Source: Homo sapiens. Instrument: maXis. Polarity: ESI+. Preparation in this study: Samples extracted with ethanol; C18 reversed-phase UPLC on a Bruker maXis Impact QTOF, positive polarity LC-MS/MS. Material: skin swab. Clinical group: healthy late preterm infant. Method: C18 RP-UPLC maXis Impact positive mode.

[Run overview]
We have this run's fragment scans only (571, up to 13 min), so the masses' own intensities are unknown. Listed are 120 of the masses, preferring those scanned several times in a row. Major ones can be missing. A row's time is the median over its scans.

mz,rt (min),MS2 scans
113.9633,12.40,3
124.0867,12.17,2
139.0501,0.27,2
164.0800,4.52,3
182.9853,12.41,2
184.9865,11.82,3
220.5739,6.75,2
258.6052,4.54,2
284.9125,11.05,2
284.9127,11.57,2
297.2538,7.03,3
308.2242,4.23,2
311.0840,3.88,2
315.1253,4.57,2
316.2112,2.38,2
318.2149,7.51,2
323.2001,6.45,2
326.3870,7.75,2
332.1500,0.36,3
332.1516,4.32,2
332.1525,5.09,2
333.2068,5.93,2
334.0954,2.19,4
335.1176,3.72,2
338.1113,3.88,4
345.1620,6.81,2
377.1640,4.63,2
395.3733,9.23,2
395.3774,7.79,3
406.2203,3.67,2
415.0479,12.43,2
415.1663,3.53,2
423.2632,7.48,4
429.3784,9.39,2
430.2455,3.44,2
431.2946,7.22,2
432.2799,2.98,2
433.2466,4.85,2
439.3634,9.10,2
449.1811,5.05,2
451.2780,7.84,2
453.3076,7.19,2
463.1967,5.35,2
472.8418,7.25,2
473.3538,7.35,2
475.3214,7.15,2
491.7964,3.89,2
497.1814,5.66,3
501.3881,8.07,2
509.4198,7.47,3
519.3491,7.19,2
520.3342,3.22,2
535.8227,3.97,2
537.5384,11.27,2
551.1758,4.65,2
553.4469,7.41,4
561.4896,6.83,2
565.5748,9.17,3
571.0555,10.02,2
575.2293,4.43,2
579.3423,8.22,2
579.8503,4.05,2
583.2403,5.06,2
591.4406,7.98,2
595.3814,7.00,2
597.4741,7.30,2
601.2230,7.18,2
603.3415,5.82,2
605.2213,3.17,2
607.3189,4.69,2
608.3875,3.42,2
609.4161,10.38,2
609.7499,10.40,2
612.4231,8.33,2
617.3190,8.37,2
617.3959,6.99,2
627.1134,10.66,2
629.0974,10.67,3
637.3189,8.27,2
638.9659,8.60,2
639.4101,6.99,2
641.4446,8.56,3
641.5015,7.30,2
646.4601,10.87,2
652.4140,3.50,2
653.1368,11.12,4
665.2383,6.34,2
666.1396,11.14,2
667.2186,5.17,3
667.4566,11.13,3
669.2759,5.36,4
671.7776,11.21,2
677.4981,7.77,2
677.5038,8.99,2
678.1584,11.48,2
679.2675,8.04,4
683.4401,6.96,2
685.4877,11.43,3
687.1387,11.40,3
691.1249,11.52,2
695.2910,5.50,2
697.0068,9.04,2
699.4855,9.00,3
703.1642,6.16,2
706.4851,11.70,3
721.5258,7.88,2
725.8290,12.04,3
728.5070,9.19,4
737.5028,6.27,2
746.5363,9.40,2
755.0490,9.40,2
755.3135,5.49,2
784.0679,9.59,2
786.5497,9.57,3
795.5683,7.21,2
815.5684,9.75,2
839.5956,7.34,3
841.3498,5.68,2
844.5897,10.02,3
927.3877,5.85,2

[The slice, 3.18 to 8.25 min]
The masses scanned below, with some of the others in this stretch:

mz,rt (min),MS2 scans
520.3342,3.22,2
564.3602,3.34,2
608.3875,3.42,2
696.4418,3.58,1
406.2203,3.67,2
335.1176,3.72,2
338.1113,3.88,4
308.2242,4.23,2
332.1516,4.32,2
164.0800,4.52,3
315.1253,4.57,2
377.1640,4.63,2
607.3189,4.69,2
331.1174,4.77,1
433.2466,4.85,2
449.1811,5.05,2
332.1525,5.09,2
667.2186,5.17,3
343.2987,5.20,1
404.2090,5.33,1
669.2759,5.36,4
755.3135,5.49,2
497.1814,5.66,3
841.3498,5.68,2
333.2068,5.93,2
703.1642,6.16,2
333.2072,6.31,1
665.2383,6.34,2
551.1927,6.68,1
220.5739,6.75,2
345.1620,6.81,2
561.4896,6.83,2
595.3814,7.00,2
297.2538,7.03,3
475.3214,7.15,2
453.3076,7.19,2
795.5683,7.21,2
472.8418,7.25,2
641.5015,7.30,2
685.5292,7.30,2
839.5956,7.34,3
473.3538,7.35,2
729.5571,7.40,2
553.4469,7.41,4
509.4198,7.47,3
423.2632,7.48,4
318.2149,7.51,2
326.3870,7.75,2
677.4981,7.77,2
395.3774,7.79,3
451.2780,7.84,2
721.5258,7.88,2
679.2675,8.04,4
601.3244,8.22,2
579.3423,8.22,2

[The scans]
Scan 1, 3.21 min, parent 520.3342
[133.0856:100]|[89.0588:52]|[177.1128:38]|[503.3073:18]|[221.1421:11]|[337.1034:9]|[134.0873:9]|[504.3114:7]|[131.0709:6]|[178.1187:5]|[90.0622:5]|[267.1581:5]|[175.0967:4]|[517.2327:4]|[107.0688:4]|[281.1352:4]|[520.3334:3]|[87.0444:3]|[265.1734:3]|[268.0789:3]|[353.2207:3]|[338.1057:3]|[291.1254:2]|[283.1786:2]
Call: Best structure, with high confidence: undecaethylene glycol, OCCOCCOCCOCCOCCOCCOCCOCCOCCOCCOCCO (C22H46O12, [M+NH4]+). Class: Organooxygen compounds.
Candidates for C22H46O12 [M+NH4]+, with the chance of each: undecaethylene glycol, OCCOCCOCCOCCOCCOCCOCCOCCOCCOCCOCCO (0.93); other (0.07)
Assigned peaks: m/z 520.3334 C22H50NO12+ precursor; m/z 503.3073 C22H47O12+; m/z 267.1581 C15H23O4+; m/z 177.1128 C8H17O4+ (piece *CCOCCOCCOCCO); m/z 175.0967 C8H15O4+; m/z 133.0856 C6H13O3+ (piece *CCOCCOCCO); m/z 131.0709 C6H11O3+; m/z 89.0588 C4H9O2+ (piece *CCOCCO)

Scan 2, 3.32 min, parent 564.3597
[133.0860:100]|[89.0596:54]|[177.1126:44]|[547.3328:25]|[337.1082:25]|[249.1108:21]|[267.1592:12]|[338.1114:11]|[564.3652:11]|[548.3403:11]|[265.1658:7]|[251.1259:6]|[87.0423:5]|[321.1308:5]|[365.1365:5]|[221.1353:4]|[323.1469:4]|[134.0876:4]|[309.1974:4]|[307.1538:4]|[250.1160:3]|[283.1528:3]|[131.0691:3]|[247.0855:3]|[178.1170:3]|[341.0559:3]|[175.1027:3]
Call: [M+NH4]+ of C24H50O13. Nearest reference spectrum dodecaethylene glycol, OCCOCCOCCOCCOCCOCCOCCOCCOCCOCCOCCOCCO; the fit is partial, so an isomer is as likely. Belongs to Organic oxygen compounds / Organooxygen compounds.
Assigned peaks: m/z 564.3652 C24H54NO13+ precursor; m/z 547.3328 C24H51O13+; m/z 265.1658 C12H25O6+; m/z 221.1353 C17H17+; m/z 177.1126 C8H17O4+; m/z 133.0860 C6H13O3+; m/z 131.0691 C6H11O3+; m/z 89.0596 C4H9O2+

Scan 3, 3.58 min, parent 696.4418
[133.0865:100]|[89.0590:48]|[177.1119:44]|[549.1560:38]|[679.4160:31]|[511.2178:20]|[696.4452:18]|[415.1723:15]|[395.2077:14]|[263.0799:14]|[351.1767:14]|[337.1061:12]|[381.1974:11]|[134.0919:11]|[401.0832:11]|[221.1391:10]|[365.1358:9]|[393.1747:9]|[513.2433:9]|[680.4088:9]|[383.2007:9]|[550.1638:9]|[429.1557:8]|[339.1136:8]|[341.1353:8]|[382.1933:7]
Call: Best structure, with high confidence: HO-PEG15-OH, OCCOCCOCCOCCOCCOCCOCCOCCOCCOCCOCCOCCOCCOCCOCCO (C30H62O16, [M+NH4]+).
Candidates for C30H62O16 [M+NH4]+, with the chance of each: HO-PEG15-OH, OCCOCCOCCOCCOCCOCCOCCOCCOCCOCCOCCOCCOCCOCCOCCO (0.98); other (0.02)
Assigned peaks: m/z 696.4452 C30H66NO16+ precursor; m/z 680.4088 C29H62NO16+; m/z 679.4160 C30H63O16+; m/z 221.1391 C10H21O5+ (piece *CCOCCOCCOCCOCCO); m/z 177.1119 C8H17O4+ (piece *CCOCCOCCOCCO); m/z 133.0865 C6H13O3+ (piece *CCOCCOCCO); m/z 89.0590 C4H9O2+ (piece *CCOCCO)

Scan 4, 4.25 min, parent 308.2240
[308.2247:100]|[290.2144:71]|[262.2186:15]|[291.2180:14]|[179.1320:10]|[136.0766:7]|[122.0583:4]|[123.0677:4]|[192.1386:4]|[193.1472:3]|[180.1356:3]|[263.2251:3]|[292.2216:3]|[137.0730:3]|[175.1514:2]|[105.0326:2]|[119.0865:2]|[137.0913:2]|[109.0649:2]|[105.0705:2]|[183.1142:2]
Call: Likely formula C18H29NO3 ([M+H]+, ion C18H30NO3+). Class: Pyridines and derivatives.
Assigned peaks: m/z 308.2247 C18H30NO3+ precursor; m/z 290.2144 C18H28NO2+; m/z 262.2186 C17H28NO+; m/z 192.1386 C12H18NO+; m/z 136.0766 C8H10NO+

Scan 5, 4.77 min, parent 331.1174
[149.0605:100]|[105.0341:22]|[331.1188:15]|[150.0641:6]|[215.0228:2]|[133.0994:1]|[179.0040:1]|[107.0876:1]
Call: Likely formula C18H18O6 ([M+H]+, ion C18H19O6+). Class: Benzene and substituted derivatives.
Candidates for C18H18O6 [M+H]+, with the chance of each: O=C(OCCOOCCOC(=O)c1ccccc1)c1ccccc1 (in silico) (0.11); O=C(OCCOCCOC(=O)c1ccccc1O)c1ccccc1 (in silico) (0.04); other (0.85)
Assigned peaks: m/z 331.1188 C18H19O6+ precursor; m/z 149.0605 C9H9O2+; m/z 105.0341 C7H5O+

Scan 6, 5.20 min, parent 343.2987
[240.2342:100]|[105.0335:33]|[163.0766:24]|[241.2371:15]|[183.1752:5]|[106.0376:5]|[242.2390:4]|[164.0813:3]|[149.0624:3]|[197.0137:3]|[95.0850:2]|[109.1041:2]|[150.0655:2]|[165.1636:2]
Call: The ion is C19H39N2O3+. Class: Carboxylic acids and derivatives.
Assigned peaks: m/z 240.2342 C15H30NO+; m/z 183.1752 C12H23O+; m/z 163.0766 C10H11O2+; m/z 105.0335 C7H5O+

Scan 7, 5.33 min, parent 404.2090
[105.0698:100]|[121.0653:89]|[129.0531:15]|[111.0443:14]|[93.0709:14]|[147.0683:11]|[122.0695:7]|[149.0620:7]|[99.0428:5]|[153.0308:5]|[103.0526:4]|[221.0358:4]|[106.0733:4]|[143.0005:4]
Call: Likely formula C22H26O6 ([M+NH4]+, ion C22H30NO6+).
Candidates for C22H26O6 [M+NH4]+, with the chance of each: Cc1ccc(C2OC3COC(c4ccc(C)cc4)OC3C(C(O)CO)O2)cc1 (0.47); Cc1ccc(C2OCC(C(O)C(O)C3COC(c4ccc(C)cc4)O3)O2)cc1 (0.09); Cc1ccccc1C1OC2COC(c3ccccc3C)OC2C(C(O)CO)O1 (0.04); Cc1ccc(C2OCC(C3OC(c4ccc(C)cc4)OC3C(O)CO)O2)cc1 (0.03); other (0.37)
Assigned peaks: m/z 129.0531 C6H9O3+; m/z 121.0653 C8H9O+; m/z 111.0443 C6H7O2+; m/z 105.0698 C8H9+; m/z 103.0526 C8H7+; m/z 99.0428 C5H7O2+; m/z 93.0709 C7H9+

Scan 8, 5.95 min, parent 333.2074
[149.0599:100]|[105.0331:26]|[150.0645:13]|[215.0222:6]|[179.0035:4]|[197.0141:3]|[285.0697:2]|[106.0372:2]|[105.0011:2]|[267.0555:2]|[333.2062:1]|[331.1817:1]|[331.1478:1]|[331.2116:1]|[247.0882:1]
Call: The ion is C18H30NaO4+. This ion alone may not settle the call.
Assigned peaks: m/z 333.2062 C18H30NaO4+ precursor; m/z 149.0599 C9H9O2+

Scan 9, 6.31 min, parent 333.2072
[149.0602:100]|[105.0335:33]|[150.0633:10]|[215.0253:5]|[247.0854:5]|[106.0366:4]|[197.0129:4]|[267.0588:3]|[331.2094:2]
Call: The ion is C18H30NaO4+. This ion alone may not settle the call.
Assigned peaks: m/z 149.0602 C9H9O2+; m/z 105.0335 C7H5O+

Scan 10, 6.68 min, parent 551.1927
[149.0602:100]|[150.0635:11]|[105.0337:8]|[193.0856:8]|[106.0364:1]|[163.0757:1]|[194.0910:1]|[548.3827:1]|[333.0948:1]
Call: The ion is C30H31O10+. Class: Benzene and substituted derivatives.
Assigned peaks: m/z 193.0856 C11H13O3+; m/z 149.0602 C9H9O2+; m/z 105.0337 C7H5O+

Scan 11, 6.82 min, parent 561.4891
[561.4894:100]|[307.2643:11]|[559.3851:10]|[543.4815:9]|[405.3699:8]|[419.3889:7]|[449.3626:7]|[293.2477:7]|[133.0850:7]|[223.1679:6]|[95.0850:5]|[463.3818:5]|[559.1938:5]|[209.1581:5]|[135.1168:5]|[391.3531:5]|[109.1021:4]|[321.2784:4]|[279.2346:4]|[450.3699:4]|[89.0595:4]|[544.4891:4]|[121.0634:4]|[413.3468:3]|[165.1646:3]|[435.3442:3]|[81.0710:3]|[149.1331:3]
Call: The ion is C36H65O4+. Class: Fatty Acyls.
Assigned peaks: m/z 561.4894 C36H65O4+ precursor; m/z 543.4815 C36H63O3+; m/z 463.3818 C29H51O4+; m/z 449.3626 C28H49O4+; m/z 435.3442 C27H47O4+; m/z 419.3889 C28H51O2+; m/z 405.3699 C27H49O2+; m/z 321.2784 C21H37O2+; m/z 307.2643 C20H35O2+; m/z 293.2477 C19H33O2+; m/z 279.2346 C18H31O2+; m/z 223.1679 C14H23O2+; m/z 165.1646 C12H21+; m/z 149.1331 C11H17+; m/z 135.1168 C10H15+; m/z 121.0634 C8H9O+; m/z 109.1021 C8H13+; m/z 95.0850 C7H11+; m/z 81.0710 C6H9+

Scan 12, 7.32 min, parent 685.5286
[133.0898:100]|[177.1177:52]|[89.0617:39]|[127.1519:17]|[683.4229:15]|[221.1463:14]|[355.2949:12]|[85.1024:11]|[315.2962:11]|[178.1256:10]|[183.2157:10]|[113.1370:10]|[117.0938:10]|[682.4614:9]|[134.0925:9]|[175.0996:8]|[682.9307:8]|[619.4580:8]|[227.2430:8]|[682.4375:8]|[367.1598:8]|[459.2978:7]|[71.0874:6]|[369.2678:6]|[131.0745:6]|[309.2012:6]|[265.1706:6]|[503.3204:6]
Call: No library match. Formula: undetermined. Small ions: 89.0617 C4H9O2+, 85.1024 C6H13+, 71.0874 C5H11+. Possible markers: 89.0617 (polyethylene glycol unit).

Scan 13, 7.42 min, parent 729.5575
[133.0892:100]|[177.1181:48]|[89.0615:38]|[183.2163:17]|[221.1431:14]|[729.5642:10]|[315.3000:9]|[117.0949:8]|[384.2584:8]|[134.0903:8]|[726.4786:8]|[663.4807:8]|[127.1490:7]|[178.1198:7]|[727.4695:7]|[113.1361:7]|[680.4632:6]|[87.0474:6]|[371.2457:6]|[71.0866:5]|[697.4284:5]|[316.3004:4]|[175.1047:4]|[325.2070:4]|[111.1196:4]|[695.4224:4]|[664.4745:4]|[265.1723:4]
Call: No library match. Formula: undetermined. Small ions: 127.1490 C9H19+, 89.0615 C4H9O2+. Possible markers: 89.0615 (polyethylene glycol unit).

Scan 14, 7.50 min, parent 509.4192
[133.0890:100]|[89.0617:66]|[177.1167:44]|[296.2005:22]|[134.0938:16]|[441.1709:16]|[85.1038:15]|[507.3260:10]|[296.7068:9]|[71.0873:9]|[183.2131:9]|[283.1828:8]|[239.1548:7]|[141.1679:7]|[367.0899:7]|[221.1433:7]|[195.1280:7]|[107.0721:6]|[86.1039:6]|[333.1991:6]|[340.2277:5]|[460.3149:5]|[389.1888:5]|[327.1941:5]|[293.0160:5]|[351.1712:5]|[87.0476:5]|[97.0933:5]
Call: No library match. Formula: undetermined. Small ions: 89.0617 C4H9O2+, 71.0873 C5H11+. Possible markers: 89.0617 (polyethylene glycol unit).

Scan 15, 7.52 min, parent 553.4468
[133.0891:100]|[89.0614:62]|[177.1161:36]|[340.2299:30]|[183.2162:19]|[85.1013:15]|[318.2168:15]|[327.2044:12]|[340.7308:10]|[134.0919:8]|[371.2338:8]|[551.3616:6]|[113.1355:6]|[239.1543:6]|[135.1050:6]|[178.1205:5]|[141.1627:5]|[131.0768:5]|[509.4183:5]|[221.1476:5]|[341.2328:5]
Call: Ion formula probably C28H61N2O8+. This ion alone may not settle the call.
Assigned peaks: m/z 509.4183 C26H57N2O7+; m/z 340.2299 C15H34NO7+; m/z 327.2044 C14H31O8+; m/z 239.1543 C16H19N2+; m/z 221.1476 C9H21N2O4+; m/z 141.1627 C10H21+; m/z 85.1013 C6H13+

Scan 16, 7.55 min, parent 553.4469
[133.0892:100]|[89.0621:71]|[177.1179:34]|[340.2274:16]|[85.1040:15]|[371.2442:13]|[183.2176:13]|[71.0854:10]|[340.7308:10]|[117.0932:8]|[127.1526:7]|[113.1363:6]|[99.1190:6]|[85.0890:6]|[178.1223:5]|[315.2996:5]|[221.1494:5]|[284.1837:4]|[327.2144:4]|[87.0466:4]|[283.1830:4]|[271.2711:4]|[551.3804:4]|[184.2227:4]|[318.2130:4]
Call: Ion formula probably C28H61N2O8+. This ion alone may not settle the call. Some main peaks are unassigned, so the spectrum may be mixed.

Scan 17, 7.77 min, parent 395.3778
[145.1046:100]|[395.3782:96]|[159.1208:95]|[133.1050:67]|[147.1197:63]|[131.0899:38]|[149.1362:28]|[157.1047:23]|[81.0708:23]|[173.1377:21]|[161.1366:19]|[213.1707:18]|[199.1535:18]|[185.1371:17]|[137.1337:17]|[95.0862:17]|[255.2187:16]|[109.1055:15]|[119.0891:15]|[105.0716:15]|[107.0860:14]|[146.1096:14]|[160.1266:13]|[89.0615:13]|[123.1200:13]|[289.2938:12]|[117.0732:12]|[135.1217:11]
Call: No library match. Formula: undetermined. Small ions: 137.1337 C10H17+, 95.0862 C7H11+, 89.0615 C4H9O2+, 81.0708 C6H9+.

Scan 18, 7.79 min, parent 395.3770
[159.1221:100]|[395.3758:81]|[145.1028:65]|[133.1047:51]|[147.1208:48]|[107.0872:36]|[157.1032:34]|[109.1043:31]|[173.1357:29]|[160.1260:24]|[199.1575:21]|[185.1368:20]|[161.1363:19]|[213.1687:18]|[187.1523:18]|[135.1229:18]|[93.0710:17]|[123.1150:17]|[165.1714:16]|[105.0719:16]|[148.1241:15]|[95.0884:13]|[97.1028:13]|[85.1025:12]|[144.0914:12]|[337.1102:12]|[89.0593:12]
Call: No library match. Formula: undetermined. Small ions: 107.0872 C8H11+, 97.1028 C7H13+, 93.0710 C7H9+, 89.0593 C4H9O2+, 85.1025 C6H13+.

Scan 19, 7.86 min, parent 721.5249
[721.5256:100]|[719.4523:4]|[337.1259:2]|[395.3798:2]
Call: The ion is C40H74NaO9+. This ion alone may not settle the call.

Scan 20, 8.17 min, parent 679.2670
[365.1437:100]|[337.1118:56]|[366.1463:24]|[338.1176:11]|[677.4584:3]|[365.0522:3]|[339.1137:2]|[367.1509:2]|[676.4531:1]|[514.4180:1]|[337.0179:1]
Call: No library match. Candidate ion formulas, none certain: C33H43O15+, score 0.10.

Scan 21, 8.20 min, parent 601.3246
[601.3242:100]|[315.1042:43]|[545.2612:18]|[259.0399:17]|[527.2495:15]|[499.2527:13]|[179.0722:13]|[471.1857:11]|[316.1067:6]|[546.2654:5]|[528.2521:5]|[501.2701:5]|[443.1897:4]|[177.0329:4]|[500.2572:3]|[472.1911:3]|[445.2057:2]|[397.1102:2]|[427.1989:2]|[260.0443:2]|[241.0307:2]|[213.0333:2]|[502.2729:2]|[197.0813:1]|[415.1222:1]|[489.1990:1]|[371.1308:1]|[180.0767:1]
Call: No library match. Candidate ion formulas, none certain: C30H49O12+, score 0.15. Losses from the precursor: C4H8 to 545.2612.

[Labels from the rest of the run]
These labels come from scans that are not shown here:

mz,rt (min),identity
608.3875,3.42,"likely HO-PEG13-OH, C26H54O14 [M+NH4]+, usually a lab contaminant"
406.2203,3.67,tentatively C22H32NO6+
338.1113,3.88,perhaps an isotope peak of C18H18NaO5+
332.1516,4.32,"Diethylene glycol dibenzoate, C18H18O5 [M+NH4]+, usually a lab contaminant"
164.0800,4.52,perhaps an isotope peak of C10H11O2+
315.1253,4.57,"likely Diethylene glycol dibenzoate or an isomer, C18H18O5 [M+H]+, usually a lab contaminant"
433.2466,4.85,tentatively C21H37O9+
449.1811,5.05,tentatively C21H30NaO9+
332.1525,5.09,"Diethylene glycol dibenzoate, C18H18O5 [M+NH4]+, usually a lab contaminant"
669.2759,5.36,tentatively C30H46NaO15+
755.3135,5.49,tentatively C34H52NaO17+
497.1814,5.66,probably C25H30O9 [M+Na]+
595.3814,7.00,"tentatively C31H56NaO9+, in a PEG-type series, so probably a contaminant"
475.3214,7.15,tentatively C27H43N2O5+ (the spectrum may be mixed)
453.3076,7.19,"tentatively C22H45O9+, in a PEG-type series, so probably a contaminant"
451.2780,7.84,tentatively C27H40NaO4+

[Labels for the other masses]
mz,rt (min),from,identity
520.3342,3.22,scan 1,"undecaethylene glycol, C22H46O12 [M+NH4]+, usually a lab contaminant"
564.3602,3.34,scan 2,"tentatively dodecaethylene glycol or an isomer, C24H50O13 [M+NH4]+, usually a lab contaminant"
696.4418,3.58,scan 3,"HO-PEG15-OH, C30H62O16 [M+NH4]+, usually a lab contaminant"
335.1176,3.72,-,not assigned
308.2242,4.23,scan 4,probably C18H29NO3 [M+H]+
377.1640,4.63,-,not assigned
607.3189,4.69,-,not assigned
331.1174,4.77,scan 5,probably C18H18O6 [M+H]+
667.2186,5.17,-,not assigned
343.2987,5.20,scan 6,C19H39N2O3+
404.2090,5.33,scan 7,probably C22H26O6 [M+NH4]+
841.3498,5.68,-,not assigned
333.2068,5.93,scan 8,probably C18H30NaO4+
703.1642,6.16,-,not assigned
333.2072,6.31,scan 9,probably C18H30NaO4+
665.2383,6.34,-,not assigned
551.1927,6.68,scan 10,C30H31O10+
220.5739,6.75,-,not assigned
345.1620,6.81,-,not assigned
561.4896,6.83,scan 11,C36H65O4+
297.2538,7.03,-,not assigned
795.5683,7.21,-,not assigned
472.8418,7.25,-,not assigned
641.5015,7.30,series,"probably an ethoxylated polymer, one of a series with steps of C2H4O"
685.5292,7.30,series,"probably an ethoxylated polymer, one of a series with steps of C2H4O"
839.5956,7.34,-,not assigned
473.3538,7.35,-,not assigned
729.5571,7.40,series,"probably an ethoxylated polymer, one of a series with steps of C2H4O"
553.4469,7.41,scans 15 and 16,tentatively C28H61N2O8+
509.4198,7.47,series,"probably an ethoxylated polymer, one of a series with steps of C2H4O"
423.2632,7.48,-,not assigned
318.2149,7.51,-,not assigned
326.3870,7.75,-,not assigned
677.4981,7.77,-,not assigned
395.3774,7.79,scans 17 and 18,not assigned
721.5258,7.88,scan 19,probably C40H74NaO9+
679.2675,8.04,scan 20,not assigned
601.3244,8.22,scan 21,not assigned
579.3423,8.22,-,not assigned